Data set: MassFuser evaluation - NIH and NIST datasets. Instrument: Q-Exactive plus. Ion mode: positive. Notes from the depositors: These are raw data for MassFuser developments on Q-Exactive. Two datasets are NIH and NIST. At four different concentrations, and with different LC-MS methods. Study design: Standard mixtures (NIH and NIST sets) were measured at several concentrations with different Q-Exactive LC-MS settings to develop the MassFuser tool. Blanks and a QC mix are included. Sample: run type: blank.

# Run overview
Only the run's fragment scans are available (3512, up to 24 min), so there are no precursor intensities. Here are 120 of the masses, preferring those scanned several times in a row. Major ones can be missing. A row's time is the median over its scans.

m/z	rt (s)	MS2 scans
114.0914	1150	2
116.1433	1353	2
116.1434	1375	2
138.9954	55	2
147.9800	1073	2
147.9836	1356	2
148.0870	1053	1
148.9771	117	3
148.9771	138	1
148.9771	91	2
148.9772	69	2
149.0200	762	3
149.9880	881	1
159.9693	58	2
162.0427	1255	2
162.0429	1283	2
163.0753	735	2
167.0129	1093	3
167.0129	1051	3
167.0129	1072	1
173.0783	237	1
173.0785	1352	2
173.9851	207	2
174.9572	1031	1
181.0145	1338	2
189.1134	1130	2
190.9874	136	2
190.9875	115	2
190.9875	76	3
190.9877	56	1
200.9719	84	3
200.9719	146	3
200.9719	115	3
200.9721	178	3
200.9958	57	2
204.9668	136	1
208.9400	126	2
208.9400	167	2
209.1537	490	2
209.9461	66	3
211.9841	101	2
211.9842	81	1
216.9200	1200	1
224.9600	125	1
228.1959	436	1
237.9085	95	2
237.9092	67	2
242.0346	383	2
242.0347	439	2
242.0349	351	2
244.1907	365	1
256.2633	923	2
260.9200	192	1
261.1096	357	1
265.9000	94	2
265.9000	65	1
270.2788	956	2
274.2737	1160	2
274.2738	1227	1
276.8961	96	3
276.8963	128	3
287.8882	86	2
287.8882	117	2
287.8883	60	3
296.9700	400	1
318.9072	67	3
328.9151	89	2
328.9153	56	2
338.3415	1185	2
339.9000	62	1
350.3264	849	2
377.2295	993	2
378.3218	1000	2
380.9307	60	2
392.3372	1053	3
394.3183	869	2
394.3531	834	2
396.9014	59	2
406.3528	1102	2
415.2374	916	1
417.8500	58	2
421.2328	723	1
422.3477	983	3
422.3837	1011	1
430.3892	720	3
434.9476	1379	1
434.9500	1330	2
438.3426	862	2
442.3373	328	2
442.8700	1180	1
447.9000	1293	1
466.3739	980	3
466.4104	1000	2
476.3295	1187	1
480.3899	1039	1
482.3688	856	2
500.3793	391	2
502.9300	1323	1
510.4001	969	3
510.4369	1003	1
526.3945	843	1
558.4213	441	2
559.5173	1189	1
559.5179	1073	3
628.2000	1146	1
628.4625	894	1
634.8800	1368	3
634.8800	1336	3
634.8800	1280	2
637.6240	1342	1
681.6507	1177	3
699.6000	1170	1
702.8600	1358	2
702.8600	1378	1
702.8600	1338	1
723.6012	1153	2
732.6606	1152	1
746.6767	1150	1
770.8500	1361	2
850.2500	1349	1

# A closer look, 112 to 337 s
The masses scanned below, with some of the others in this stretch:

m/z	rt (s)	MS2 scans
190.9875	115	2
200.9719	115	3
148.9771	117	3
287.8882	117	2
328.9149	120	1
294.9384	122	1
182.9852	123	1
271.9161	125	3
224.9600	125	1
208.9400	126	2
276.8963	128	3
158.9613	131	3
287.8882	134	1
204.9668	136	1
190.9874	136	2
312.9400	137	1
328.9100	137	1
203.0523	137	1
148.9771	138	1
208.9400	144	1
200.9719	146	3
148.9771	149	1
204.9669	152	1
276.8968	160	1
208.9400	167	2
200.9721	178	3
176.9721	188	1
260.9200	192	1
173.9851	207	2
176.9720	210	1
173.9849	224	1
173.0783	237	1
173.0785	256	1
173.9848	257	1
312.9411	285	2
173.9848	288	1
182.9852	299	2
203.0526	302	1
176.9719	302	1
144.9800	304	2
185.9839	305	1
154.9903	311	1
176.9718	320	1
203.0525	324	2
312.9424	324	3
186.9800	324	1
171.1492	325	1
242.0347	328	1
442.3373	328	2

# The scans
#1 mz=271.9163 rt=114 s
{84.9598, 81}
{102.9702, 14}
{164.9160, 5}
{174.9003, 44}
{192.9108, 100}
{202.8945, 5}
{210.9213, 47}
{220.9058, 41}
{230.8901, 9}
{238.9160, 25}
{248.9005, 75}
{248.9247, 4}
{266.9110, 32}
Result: Likely inorganic or metal-containing ion. (p = 0.80)

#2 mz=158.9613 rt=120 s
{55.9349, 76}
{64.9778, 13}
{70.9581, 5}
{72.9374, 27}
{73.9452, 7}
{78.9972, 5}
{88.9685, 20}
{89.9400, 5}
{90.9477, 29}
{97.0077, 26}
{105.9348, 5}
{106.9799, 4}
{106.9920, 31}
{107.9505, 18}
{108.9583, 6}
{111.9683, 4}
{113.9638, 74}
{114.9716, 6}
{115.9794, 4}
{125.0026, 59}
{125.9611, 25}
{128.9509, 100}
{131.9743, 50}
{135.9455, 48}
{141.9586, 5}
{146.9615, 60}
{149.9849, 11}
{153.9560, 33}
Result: Likely salt cluster ion. (p = 0.80)

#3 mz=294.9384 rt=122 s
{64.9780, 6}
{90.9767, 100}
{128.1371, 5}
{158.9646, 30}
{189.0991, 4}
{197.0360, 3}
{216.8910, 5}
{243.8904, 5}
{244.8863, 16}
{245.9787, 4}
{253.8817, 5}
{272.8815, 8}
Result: Likely salt cluster ion. (p = 0.80)

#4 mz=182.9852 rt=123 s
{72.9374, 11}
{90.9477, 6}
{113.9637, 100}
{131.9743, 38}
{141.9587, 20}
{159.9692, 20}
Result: Likely inorganic or metal-containing ion. (p = 0.80)

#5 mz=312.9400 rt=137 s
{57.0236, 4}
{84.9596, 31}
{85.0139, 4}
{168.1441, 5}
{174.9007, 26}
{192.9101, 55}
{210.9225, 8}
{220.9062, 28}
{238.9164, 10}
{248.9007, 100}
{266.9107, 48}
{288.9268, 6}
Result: Likely inorganic or metal-containing ion. (p = 0.80)

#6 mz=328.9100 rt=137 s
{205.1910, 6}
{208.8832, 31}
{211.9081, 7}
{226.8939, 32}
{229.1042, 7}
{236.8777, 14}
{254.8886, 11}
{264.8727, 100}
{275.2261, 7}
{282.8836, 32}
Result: Likely inorganic or metal-containing ion. (p = 0.80)

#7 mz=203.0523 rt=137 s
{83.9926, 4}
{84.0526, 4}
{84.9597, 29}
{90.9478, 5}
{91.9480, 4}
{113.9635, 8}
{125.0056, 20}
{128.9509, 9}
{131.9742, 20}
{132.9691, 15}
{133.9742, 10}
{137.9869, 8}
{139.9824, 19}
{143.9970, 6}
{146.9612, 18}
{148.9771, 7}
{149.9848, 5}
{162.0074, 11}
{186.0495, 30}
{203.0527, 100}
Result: Tentatively Diphenylsulfoxide, [O-][S+](c1ccccc1)c1ccccc1 or a related isomer (C12H10OS, [M+H]+).

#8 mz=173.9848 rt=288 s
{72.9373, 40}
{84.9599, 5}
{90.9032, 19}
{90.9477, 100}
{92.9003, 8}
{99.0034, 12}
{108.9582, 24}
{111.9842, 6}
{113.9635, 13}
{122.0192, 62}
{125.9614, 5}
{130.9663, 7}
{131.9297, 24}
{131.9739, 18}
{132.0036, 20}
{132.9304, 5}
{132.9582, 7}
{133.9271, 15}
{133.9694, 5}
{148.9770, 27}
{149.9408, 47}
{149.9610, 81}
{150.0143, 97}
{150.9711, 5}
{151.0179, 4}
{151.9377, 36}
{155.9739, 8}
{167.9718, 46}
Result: Losses from the precursor: C2H2O to 131.9739, C2H4O2 to 113.9635.

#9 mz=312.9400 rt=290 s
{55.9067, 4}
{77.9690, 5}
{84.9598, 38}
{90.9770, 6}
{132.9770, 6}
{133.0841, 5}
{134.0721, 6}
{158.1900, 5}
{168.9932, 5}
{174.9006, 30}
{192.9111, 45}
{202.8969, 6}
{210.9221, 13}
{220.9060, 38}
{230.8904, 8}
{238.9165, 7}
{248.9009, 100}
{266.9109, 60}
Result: Likely inorganic or metal-containing ion. (p = 0.80)

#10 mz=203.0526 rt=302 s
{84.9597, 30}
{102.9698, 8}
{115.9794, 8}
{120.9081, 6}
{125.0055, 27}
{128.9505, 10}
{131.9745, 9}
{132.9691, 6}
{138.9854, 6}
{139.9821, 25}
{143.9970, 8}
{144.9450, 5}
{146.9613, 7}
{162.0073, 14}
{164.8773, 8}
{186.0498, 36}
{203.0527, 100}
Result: Tentatively Diphenylsulfoxide, [O-][S+](c1ccccc1)c1ccccc1 or a related isomer (C12H10OS, [M+H]+).

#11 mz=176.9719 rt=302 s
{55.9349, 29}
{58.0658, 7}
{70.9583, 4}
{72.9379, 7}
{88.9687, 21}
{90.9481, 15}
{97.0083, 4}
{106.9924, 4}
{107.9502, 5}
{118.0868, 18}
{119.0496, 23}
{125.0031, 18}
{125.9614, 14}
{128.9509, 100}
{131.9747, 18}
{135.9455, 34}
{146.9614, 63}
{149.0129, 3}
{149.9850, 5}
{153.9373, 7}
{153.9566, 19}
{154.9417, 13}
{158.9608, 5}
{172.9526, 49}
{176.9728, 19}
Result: Likely inorganic or metal-containing ion. (p = 0.80)

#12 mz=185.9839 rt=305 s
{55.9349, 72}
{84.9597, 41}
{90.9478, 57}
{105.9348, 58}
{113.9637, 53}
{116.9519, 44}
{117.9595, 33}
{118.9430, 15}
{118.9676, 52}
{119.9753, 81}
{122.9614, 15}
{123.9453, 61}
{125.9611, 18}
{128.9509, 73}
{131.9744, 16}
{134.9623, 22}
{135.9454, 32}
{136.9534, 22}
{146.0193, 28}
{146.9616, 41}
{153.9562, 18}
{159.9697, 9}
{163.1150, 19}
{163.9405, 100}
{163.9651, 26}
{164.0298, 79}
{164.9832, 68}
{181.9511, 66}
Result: Likely inorganic or metal-containing ion. (p = 0.80)

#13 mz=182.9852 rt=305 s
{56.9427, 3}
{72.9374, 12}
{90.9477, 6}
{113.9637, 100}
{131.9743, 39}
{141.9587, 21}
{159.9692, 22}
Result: Likely inorganic or metal-containing ion. (p = 0.80)

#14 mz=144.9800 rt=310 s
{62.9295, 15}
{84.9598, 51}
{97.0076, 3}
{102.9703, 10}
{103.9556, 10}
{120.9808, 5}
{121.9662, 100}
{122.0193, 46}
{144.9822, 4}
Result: Likely inorganic or metal-containing ion. (p = 0.80)

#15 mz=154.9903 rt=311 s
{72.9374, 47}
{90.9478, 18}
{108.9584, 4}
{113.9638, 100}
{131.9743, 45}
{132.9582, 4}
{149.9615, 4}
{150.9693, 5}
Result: Likely inorganic or metal-containing ion. (p = 0.80)

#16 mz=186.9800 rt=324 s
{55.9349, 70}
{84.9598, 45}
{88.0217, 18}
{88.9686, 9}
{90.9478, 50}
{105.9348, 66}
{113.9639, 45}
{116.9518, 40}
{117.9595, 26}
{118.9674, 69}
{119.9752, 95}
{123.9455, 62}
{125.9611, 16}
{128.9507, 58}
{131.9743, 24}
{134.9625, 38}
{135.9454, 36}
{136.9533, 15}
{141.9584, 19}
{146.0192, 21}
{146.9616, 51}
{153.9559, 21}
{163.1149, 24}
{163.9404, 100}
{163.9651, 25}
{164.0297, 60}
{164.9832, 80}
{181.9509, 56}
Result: Likely inorganic or metal-containing ion. (p = 0.80)

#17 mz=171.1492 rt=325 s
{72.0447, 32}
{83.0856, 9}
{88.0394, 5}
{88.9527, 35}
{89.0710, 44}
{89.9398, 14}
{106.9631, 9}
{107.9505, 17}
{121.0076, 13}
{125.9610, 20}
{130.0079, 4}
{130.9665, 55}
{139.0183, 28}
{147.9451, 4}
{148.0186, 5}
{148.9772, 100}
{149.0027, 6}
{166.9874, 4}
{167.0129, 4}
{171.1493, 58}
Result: Best ion formula, uncertain: C9H19N2O+. Some main peaks are unassigned, so the spectrum may be mixed.

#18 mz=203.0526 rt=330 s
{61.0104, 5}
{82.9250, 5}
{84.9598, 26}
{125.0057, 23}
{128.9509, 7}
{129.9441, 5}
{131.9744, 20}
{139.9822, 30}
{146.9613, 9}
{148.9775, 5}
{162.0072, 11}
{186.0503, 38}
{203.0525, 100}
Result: Tentatively Diphenylsulfoxide, [O-][S+](c1ccccc1)c1ccccc1 or a related isomer (C12H10OS, [M+H]+).

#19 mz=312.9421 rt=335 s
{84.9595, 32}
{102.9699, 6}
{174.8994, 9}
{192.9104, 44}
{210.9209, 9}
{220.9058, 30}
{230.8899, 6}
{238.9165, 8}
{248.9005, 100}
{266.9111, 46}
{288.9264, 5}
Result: Likely inorganic or metal-containing ion. (p = 0.80)

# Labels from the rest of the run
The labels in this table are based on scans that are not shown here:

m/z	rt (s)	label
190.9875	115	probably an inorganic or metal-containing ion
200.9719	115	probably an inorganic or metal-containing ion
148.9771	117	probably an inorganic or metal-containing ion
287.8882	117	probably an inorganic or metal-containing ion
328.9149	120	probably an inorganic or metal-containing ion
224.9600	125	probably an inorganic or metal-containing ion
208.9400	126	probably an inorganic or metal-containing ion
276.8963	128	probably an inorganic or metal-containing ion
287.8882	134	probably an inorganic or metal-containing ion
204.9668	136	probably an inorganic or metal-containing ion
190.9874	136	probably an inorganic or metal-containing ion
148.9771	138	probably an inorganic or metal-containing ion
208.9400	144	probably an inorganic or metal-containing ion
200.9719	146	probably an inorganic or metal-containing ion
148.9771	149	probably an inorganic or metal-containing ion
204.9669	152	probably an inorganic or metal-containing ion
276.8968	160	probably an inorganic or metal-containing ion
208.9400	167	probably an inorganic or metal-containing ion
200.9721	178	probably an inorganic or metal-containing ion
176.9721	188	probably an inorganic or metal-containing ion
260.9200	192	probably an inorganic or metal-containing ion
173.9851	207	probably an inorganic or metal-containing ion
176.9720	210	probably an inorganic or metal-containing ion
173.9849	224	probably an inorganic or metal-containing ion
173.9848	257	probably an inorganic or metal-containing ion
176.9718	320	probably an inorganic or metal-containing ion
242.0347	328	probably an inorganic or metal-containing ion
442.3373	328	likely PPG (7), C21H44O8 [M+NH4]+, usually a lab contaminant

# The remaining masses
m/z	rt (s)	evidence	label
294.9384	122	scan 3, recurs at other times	probably a salt cluster ion (perhaps background, or a peak's tail)
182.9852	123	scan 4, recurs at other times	probably an inorganic or metal-containing ion (perhaps background, or a peak's tail)
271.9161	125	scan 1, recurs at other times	probably an inorganic or metal-containing ion (perhaps background, or a peak's tail)
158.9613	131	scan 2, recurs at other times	probably a salt cluster ion (perhaps background, or a peak's tail)
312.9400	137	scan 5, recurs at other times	probably an inorganic or metal-containing ion (perhaps background, or a peak's tail)
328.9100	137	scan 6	probably an inorganic or metal-containing ion
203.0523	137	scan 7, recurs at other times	tentatively Diphenylsulfoxide or an isomer, C12H10OS [M+H]+, usually a lab contaminant (perhaps background, or a peak's tail)
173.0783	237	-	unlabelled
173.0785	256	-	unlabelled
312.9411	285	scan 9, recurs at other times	probably an inorganic or metal-containing ion (perhaps background, or a peak's tail)
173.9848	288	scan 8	unlabelled
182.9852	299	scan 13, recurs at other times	probably an inorganic or metal-containing ion (perhaps background, or a peak's tail)
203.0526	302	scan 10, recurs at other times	tentatively Diphenylsulfoxide or an isomer, C12H10OS [M+H]+, usually a lab contaminant (perhaps background, or a peak's tail)
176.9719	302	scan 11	probably an inorganic or metal-containing ion
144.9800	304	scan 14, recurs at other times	probably an inorganic or metal-containing ion (perhaps background, or a peak's tail)
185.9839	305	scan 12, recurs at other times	probably an inorganic or metal-containing ion (perhaps background, or a peak's tail)
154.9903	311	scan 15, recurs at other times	probably an inorganic or metal-containing ion (perhaps background, or a peak's tail)
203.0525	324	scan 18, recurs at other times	tentatively Diphenylsulfoxide or an isomer, C12H10OS [M+H]+, usually a lab contaminant (perhaps background, or a peak's tail)
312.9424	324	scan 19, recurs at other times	probably an inorganic or metal-containing ion (perhaps background, or a peak's tail)
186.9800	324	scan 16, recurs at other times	probably an inorganic or metal-containing ion (perhaps background, or a peak's tail)
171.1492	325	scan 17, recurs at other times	tentatively C9H19N2O+ (the spectrum may be mixed) (perhaps background, or a peak's tail)